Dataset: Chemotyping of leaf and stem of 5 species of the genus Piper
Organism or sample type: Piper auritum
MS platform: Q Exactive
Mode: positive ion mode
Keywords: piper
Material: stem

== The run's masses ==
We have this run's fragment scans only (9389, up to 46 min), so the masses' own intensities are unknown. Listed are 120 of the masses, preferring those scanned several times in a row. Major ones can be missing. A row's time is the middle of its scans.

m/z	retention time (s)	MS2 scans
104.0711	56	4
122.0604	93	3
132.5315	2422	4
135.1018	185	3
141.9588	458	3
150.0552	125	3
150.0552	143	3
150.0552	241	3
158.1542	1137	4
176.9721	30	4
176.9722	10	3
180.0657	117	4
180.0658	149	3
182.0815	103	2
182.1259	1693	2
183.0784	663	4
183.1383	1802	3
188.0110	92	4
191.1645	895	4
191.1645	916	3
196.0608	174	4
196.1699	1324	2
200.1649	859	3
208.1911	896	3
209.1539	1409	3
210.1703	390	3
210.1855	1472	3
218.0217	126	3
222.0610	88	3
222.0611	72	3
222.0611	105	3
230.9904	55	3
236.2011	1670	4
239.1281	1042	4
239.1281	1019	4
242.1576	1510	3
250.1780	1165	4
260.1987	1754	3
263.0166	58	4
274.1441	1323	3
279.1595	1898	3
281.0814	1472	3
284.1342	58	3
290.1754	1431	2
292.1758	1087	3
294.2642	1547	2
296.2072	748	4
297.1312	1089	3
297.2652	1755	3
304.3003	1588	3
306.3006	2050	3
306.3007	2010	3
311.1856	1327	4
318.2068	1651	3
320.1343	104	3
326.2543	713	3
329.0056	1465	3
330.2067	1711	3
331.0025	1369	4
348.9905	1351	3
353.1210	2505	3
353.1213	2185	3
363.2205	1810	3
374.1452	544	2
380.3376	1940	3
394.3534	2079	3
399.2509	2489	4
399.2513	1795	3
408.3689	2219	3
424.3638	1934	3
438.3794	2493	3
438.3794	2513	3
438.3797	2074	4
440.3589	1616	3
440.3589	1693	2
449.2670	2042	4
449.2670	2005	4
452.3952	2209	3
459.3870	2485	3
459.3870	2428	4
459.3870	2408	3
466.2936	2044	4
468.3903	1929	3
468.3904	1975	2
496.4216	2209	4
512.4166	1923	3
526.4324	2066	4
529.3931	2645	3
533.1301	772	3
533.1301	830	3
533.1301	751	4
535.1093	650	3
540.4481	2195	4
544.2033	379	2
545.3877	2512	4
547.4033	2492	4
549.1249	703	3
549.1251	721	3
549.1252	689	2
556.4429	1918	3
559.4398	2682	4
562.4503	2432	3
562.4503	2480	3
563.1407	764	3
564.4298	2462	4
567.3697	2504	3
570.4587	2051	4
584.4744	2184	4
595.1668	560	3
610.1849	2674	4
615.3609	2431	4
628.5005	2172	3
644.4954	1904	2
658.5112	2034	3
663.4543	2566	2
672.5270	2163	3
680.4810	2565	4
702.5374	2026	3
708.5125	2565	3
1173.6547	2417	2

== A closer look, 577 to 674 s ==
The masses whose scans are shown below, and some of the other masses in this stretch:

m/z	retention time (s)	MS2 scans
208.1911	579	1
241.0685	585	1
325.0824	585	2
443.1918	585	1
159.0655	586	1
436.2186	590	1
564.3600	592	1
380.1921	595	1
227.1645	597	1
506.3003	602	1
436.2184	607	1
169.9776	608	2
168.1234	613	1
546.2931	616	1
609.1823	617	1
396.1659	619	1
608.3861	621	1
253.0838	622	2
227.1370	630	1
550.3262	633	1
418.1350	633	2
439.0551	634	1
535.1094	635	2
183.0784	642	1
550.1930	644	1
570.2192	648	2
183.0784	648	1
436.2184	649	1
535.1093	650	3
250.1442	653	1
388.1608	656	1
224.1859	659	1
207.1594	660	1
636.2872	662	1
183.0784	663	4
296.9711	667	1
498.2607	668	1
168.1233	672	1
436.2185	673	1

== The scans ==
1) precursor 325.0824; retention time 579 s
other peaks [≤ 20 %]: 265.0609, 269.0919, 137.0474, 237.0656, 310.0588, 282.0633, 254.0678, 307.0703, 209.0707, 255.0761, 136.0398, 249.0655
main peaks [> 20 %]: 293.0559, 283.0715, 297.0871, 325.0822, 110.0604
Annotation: Ion C17H13N2O5+, likely [M+H]+ of C17H12N2O5; structure open. (p = 0.75).
Assigned peaks:
- m/z 136.0398 C7H6NO2+
- m/z 137.0474 C7H7NO2+•
- m/z 209.0707 C13H9N2O+
- m/z 237.0656 C14H9N2O2+
- m/z 249.0655 C15H9N2O2+
- m/z 255.0761 C14H11N2O3+
- m/z 265.0609 C15H9N2O3+
- m/z 269.0919 C15H13N2O3+
- m/z 283.0715 C15H11N2O4+
- m/z 293.0559 C16H9N2O4+
- m/z 297.0871 C16H13N2O4+
- m/z 325.0822 C17H13N2O5+ (precursor)

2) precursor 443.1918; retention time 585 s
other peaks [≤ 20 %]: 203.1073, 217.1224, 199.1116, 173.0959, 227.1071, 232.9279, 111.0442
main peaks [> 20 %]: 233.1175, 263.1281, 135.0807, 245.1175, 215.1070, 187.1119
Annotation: Ion C21H31O10+, likely [M+H]+ of C21H30O10; structure open. (p = 0.97).
Structure candidates for C21H30O10 [M+H]+, most likely first:
- CC(C=CC1(O)C(C)=CC(=O)CC1(C)COC1OC(CO)C(O)C(O)C1O)=CC(=O)O (8%)
- CC(C=CC1(O)C(COC2OC(CO)C(O)C(O)C2O)=CC(=O)CC1(C)C)=CC(=O)O (5%)
- not listed (87%)
Assigned peaks:
- m/z 111.0442 C6H7O2+
- m/z 135.0807 C9H11O+
- m/z 173.0959 C12H13O+
- m/z 187.1119 C13H15O+
- m/z 199.1116 C14H15O+
- m/z 203.1073 C13H15O2+
- m/z 215.1070 C14H15O2+
- m/z 217.1224 C14H17O2+
- m/z 227.1071 C15H15O2+
- m/z 233.1175 C14H17O3+
- m/z 245.1175 C15H17O3+
- m/z 263.1281 C15H19O4+

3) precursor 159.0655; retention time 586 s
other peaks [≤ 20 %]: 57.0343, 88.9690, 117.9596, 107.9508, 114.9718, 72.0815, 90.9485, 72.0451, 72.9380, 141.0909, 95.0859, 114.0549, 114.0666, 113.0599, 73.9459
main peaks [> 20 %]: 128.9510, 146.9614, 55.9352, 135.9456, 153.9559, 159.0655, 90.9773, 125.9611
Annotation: Ion formula probably C7H11O4+. Possibly formed in the source. Some main peaks are unassigned, so the spectrum may be mixed.

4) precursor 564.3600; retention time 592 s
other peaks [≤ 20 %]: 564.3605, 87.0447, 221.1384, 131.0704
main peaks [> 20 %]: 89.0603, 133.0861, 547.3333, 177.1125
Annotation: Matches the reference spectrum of dodecaethylene glycol. Formula C24H50O13, ion [M+NH4]+, structure OCCOCCOCCOCCOCCOCCOCCOCCOCCOCCOCCOCCO.
Assigned peaks:
- m/z 87.0447 C4H7O2+
- m/z 89.0603 C4H9O2+
- m/z 131.0704 C6H11O3+
- m/z 133.0861 C6H13O3+
- m/z 177.1125 C8H17O4+
- m/z 221.1384 C10H21O5+
- m/z 547.3333 C24H51O13+
- m/z 564.3605 C24H54NO13+ (precursor)

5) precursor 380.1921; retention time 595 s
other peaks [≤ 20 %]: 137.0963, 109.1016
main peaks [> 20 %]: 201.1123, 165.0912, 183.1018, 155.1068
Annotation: Ion C16H30NO9+, likely [M+NH4]+ of C16H26O9; structure open. (p = 0.99).
Assigned peaks:
- m/z 109.1016 C8H13+
- m/z 137.0963 C9H13O+
- m/z 155.1068 C9H15O2+
- m/z 165.0912 C10H13O2+
- m/z 183.1018 C10H15O3+
- m/z 201.1123 C10H17O4+

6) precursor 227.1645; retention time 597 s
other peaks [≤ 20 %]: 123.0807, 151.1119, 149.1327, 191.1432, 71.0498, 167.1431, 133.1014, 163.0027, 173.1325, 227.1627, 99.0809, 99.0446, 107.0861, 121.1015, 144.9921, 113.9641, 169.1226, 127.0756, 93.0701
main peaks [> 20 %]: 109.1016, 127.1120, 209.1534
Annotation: Ion C13H23O3+, likely [M+H]+ of C13H22O3; structure open. (p = 0.88).
Structure candidates for C13H22O3 [M+H]+, most likely first:
- 6,6-dimethyl-2,5,10-undecanetrione, CC(=O)CCCC(C)(C)C(=O)CCC(C)=O (19%)
- not listed (81%)
Assigned peaks:
- m/z 71.0498 C4H7O+
- m/z 93.0701 C7H9+
- m/z 99.0446 C5H7O2+
- m/z 99.0809 C6H11O+
- m/z 107.0861 C8H11+
- m/z 109.1016 C8H13+
- m/z 121.1015 C9H13+
- m/z 123.0807 C8H11O+
- m/z 127.0756 C7H11O2+
- m/z 127.1120 C8H15O+
- m/z 133.1014 C10H13+
- m/z 149.1327 C11H17+
- m/z 151.1119 C10H15O+
- m/z 167.1431 C11H19O+
- m/z 169.1226 C10H17O2+
- m/z 173.1325 C13H17+
- m/z 191.1432 C13H19O+
- m/z 209.1534 C13H21O2+
- m/z 227.1627 C13H23O3+ (precursor)

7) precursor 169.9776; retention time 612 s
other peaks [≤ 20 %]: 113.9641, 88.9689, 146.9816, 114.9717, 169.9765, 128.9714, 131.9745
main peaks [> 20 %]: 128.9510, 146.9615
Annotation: Reads as inorganic or metal-containing ion. (p = 0.80)

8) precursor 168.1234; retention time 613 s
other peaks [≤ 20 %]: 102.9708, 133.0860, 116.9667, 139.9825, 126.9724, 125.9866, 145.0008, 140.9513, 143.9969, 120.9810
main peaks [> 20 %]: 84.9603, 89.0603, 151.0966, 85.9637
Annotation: Composition C6H18NO4+; not identified further.

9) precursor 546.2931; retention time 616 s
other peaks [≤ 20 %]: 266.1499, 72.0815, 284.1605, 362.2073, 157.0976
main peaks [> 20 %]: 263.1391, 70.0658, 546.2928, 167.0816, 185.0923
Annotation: Ion C27H40N5O7+, likely [M+H]+ of C27H39N5O7; structure open. (p = 1.00).
Structure candidates for C27H39N5O7 [M+H]+, most likely first:
- CC(C)C(NC(=O)C1CCCN1C(=O)C(N)CO)C(=O)N1CCCC1C(=O)NC(Cc1ccccc1)C(=O)O (in silico) (15%)
- not listed (85%)
Assigned peaks:
- m/z 70.0658 C4H8N+
- m/z 72.0815 C4H10N+
- m/z 157.0976 C7H13N2O2+
- m/z 167.0816 C8H11N2O2+
- m/z 185.0923 C8H13N2O3+
- m/z 263.1391 C14H19N2O3+
- m/z 266.1499 C13H20N3O3+
- m/z 284.1605 C13H22N3O4+
- m/z 362.2073 C19H28N3O4+
- m/z 546.2928 C27H40N5O7+ (precursor)

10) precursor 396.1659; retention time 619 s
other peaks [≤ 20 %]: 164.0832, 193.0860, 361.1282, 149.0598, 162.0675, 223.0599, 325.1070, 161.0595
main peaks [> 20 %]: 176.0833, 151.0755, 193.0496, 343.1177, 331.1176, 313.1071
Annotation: Ion C19H26NO8+, likely [M+NH4]+ of C19H22O8; structure open. (p = 0.98).
Structure candidates for C19H22O8 [M+NH4]+, most likely first:
- COc1ccc(C(O)C(CO)Oc2ccc(C(=O)O)cc2OC)cc1OC (in silico) (14%)
- not listed (86%)
Assigned peaks:
- m/z 149.0598 C9H9O2+
- m/z 151.0755 C9H11O2+
- m/z 161.0595 C10H9O2+
- m/z 164.0832 C10H12O2+•
- m/z 176.0833 C11H12O2+•
- m/z 193.0496 C10H9O4+
- m/z 193.0860 C11H13O3+
- m/z 223.0599 C11H11O5+
- m/z 313.1071 C18H17O5+
- m/z 325.1070 C19H17O5+
- m/z 331.1176 C18H19O6+
- m/z 343.1177 C19H19O6+
- m/z 361.1282 C19H21O7+

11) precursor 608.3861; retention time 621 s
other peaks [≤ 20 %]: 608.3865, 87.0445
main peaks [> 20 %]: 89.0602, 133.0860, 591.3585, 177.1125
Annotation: C26H54O14, [M+NH4]+: HO-PEG13-OH or an isomer (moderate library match). OCCOCCOCCOCCOCCOCCOCCOCCOCCOCCOCCOCCOCCO.
Assigned peaks:
- m/z 87.0445 C4H7O2+
- m/z 89.0602 C4H9O2+
- m/z 133.0860 C6H13O3+
- m/z 177.1125 C8H17O4+
- m/z 608.3865 C26H58NO14+ (precursor)

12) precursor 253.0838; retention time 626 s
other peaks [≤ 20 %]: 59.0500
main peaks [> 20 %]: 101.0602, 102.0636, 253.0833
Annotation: Tentatively Kawain, COC1=CC(=O)OC(C=Cc2ccccc2)C1 (C14H14O3, [M+Na]+). This ion alone may not settle the call. (p = 0.52).
Assigned peaks:
- m/z 59.0500 C3H7O+
- m/z 101.0602 C5H9O2+
- m/z 253.0833 C14H14NaO3+ (precursor)

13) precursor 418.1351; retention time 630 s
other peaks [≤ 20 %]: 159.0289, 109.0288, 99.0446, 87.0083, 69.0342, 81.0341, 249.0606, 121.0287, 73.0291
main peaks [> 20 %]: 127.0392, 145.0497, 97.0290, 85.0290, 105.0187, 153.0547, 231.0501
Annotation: Ion C17H24NO11+, likely [M+NH4]+ of C17H20O11; structure open. (p = 0.99).
Structure candidates for C17H20O11 [M+NH4]+, most likely first:
- COC(=O)c1ccccc1OC1OC(COC(=O)CC(=O)O)C(O)C(O)C1O (in silico) (11%)
- not listed (89%)
Assigned peaks:
- m/z 69.0342 C4H5O+
- m/z 73.0291 C3H5O2+
- m/z 81.0341 C5H5O+
- m/z 85.0290 C4H5O2+
- m/z 87.0083 C3H3O3+
- m/z 97.0290 C5H5O2+
- m/z 99.0446 C5H7O2+
- m/z 105.0187 C3H5O4+
- m/z 109.0288 C6H5O2+
- m/z 121.0287 C7H5O2+
- m/z 127.0392 C6H7O3+
- m/z 145.0497 C6H9O4+
- m/z 153.0547 C8H9O3+
- m/z 159.0289 C6H7O5+
- m/z 231.0501 C9H11O7+
- m/z 249.0606 C9H13O8+

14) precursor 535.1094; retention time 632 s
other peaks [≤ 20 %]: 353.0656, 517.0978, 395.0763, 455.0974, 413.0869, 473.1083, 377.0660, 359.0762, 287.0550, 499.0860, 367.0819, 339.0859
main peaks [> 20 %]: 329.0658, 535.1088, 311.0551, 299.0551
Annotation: Tentatively O=C(O)CC(=O)OC1C(c2c(O)cc(O)c3c(=O)cc(-c4ccc(O)c(O)c4)oc23)OC(CO)C(O)C1O or a related isomer (C24H22O14, [M+H]+). (p = 0.51).
Structure candidates for C24H22O14 [M+H]+, most likely first:
- O=C(O)CC(=O)OC1C(c2c(O)cc(O)c3c(=O)cc(-c4ccc(O)c(O)c4)oc23)OC(CO)C(O)C1O (35%)
- O=C(O)CC(=O)OCC1OC(c2c(O)cc3oc(-c4ccc(O)c(O)c4)cc(=O)c3c2O)C(O)C(O)C1O (10%)
- O=C(O)CC(=O)OC1C(c2c(O)cc3oc(-c4ccc(O)c(O)c4)cc(=O)c3c2O)OC(CO)C(O)C1O (in silico) (3%)
- not listed (52%)
Assigned peaks:
- m/z 287.0550 C15H11O6+
- m/z 299.0551 C16H11O6+
- m/z 311.0551 C17H11O6+
- m/z 329.0658 C17H13O7+
- m/z 339.0859 C19H15O6+
- m/z 353.0656 C19H13O7+
- m/z 359.0762 C18H15O8+
- m/z 367.0819 C20H15O7+
- m/z 377.0660 C21H13O7+
- m/z 395.0763 C21H15O8+
- m/z 413.0869 C21H17O9+
- m/z 455.0974 C23H19O10+
- m/z 473.1083 C23H21O11+
- m/z 517.0978 C24H21O13+
- m/z 535.1088 C24H23O14+ (precursor)

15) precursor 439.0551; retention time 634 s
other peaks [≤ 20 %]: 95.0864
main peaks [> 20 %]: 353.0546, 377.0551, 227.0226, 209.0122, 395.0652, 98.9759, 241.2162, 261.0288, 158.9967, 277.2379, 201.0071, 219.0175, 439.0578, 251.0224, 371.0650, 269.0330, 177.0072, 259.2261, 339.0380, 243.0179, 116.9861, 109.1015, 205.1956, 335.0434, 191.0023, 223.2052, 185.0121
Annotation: Neutral losses: CO2 to 395.0652, C3H2O3 to 353.0546. Small ions: 109.1015 C8H13+. No confident formula. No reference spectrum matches.

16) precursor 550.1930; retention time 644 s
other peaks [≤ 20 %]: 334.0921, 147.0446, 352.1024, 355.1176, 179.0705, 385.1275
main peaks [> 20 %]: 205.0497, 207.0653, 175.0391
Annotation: Composition C26H32NO12+; not identified further. (p = 0.98).
Assigned peaks:
- m/z 147.0446 C9H7O2+
- m/z 175.0391 C10H7O3+
- m/z 179.0705 C10H11O3+
- m/z 205.0497 C11H9O4+
- m/z 207.0653 C11H11O4+
- m/z 334.0921 C16H16NO7+
- m/z 352.1024 C16H18NO8+
- m/z 355.1176 C20H19O6+
- m/z 385.1275 C21H21O7+

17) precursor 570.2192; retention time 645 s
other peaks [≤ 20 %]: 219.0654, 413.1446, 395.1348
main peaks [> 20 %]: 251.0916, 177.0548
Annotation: Ion C26H36NO13+, likely [M+NH4]+ of C26H32O13; structure open. (p = 0.99).
Assigned peaks:
- m/z 177.0548 C10H9O3+
- m/z 219.0654 C12H11O4+
- m/z 251.0916 C13H15O5+
- m/z 395.1348 C19H23O9+
- m/z 413.1446 C19H25O10+

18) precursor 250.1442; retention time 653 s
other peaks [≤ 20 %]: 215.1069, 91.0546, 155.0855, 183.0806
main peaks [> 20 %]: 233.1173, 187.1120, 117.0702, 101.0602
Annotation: Composition C14H20NO3+; not identified further. (p = 1.00).
Assigned peaks:
- m/z 91.0546 C7H7+
- m/z 101.0602 C5H9O2+
- m/z 117.0702 C9H9+
- m/z 155.0855 C12H11+
- m/z 183.0806 C13H11O+
- m/z 187.1120 C13H15O+
- m/z 215.1069 C14H15O2+
- m/z 233.1173 C14H17O3+

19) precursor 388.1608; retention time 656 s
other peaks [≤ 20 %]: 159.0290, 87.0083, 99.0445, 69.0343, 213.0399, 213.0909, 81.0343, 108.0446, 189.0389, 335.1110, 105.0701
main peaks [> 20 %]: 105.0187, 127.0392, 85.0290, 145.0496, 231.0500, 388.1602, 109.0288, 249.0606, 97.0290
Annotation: Ion C17H26NO9+, likely [M+NH4]+ of C17H22O9; structure open. (p = 0.99).
Structure candidates for C17H22O9 [M+NH4]+, most likely first:
- O=C(O)CC(=O)OCC1OC(OCCc2ccccc2)C(O)C(O)C1O (in silico) (15%)
- not listed (85%)
Assigned peaks:
- m/z 69.0343 C4H5O+
- m/z 81.0343 C5H5O+
- m/z 85.0290 C4H5O2+
- m/z 87.0083 C3H3O3+
- m/z 97.0290 C5H5O2+
- m/z 99.0445 C5H7O2+
- m/z 105.0187 C3H5O4+
- m/z 105.0701 C8H9+
- m/z 109.0288 C6H5O2+
- m/z 127.0392 C6H7O3+
- m/z 145.0496 C6H9O4+
- m/z 159.0290 C6H7O5+
- m/z 189.0389 C7H9O6+
- m/z 213.0399 C9H9O6+
- m/z 213.0909 C14H13O2+
- m/z 231.0500 C9H11O7+
- m/z 249.0606 C9H13O8+
- m/z 388.1602 C17H26NO9+ (precursor)

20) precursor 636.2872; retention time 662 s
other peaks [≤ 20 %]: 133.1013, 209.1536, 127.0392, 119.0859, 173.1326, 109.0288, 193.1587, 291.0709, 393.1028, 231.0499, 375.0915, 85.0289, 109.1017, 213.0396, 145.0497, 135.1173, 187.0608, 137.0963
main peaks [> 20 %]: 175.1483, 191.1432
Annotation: Ion C28H46NO15+, likely [M+NH4]+ of C28H42O15; structure open. (p = 0.77).
Assigned peaks:
- m/z 85.0289 C4H5O2+
- m/z 109.0288 C6H5O2+
- m/z 109.1017 C8H13+
- m/z 119.0859 C9H11+
- m/z 127.0392 C6H7O3+
- m/z 133.1013 C10H13+
- m/z 135.1173 C10H15+
- m/z 137.0963 C9H13O+
- m/z 145.0497 C6H9O4+
- m/z 173.1326 C13H17+
- m/z 175.1483 C13H19+
- m/z 187.0608 C8H11O5+
- m/z 191.1432 C13H19O+
- m/z 193.1587 C13H21O+
- m/z 209.1536 C13H21O2+
- m/z 213.0396 C9H9O6+
- m/z 231.0499 C9H11O7+
- m/z 291.0709 C11H15O9+
- m/z 393.1028 C15H21O12+

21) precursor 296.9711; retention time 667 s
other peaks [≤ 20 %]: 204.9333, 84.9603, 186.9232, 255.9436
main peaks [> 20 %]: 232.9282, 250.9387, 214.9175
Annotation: Reads as inorganic or metal-containing ion. (p = 0.80)

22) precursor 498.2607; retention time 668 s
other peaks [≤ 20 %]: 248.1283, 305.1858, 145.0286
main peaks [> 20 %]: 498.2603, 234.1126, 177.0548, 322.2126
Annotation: [M+H]+ of Di-feruloyl-spermidine (C27H35N3O6); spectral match. COc1cc(C=CC(=O)NCCCCNCCCNC(=O)C=Cc2ccc(O)c(OC)c2)ccc1O.
Assigned peaks:
- m/z 145.0286 C9H5O2+
- m/z 177.0548 C10H9O3+ feruloyl acylium
- m/z 234.1126 C13H16NO3+
- m/z 305.1858 C17H25N2O3+
- m/z 322.2126 C17H28N3O3+
- m/z 498.2603 C27H36N3O6+ (precursor)

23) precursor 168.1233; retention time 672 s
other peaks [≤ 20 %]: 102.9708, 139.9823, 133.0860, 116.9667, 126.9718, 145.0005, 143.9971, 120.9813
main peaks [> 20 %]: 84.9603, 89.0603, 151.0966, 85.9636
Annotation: Ion C6H18NO4+, likely [M+NH4]+ of C6H14O4; structure open.

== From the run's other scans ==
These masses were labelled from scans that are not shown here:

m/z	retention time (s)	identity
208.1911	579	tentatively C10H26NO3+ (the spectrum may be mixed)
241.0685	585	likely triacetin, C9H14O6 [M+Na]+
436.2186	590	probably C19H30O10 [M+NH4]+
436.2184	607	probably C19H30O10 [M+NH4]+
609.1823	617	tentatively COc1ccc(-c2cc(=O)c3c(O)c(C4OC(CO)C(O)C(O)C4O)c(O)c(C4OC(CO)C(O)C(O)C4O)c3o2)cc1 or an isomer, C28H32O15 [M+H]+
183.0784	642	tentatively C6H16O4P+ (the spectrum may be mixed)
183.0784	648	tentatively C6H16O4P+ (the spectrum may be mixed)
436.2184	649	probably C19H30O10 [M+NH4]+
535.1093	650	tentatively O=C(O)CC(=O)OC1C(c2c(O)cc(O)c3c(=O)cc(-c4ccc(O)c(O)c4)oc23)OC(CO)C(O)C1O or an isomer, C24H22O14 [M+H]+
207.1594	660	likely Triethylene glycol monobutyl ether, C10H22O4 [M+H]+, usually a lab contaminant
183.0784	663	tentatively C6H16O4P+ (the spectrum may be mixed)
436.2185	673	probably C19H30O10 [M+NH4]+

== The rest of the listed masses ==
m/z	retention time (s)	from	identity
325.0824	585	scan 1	probably C17H12N2O5 [M+H]+
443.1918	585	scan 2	probably C21H30O10 [M+H]+
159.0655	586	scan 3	tentatively C7H11O4+ (the spectrum may be mixed)
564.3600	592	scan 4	putatively dodecaethylene glycol, C24H50O13 [M+NH4]+, usually a lab contaminant
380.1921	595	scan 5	probably C16H26O9 [M+NH4]+
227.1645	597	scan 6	probably C13H22O3 [M+H]+
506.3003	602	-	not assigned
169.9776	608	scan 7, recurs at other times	probably an inorganic or metal-containing ion (perhaps background, or a peak's tail)
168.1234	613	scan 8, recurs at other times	probably C6H18NO4+ (perhaps background, or a peak's tail)
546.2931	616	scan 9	probably C27H39N5O7 [M+H]+
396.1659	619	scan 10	probably C19H22O8 [M+NH4]+
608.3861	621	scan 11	tentatively HO-PEG13-OH or an isomer, C26H54O14 [M+NH4]+, usually a lab contaminant
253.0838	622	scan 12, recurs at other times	tentatively Kawain, C14H14O3 [M+Na]+ (perhaps background, or a peak's tail)
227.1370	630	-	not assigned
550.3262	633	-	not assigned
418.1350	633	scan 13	probably C17H20O11 [M+NH4]+
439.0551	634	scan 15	not assigned
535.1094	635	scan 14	tentatively O=C(O)CC(=O)OC1C(c2c(O)cc(O)c3c(=O)cc(-c4ccc(O)c(O)c4)oc23)OC(CO)C(O)C1O or an isomer, C24H22O14 [M+H]+
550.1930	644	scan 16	C26H32NO12+
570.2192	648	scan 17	probably C26H32O13 [M+NH4]+
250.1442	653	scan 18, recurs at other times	C14H20NO3+ (perhaps background, or a peak's tail)
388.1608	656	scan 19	probably C17H22O9 [M+NH4]+
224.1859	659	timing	probably [M+NH4]+ of the molecule that gives 207.1594 (likely Triethylene glycol monobutyl ether), usually a lab contaminant
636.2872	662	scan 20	probably C28H42O15 [M+NH4]+
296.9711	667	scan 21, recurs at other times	probably an inorganic or metal-containing ion (perhaps background, or a peak's tail)
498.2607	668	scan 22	putatively Di-feruloyl-spermidine, C27H35N3O6 [M+H]+
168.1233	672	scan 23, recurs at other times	probably C6H14O4 [M+NH4]+ (perhaps background, or a peak's tail)

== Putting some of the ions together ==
- At 660 s, 2 masses probably come from one molecule, likely Triethylene glycol monobutyl ether (C10H22O4), usually a lab contaminant: 207.1594 [M+H]+ and 224.1859 [M+NH4]+.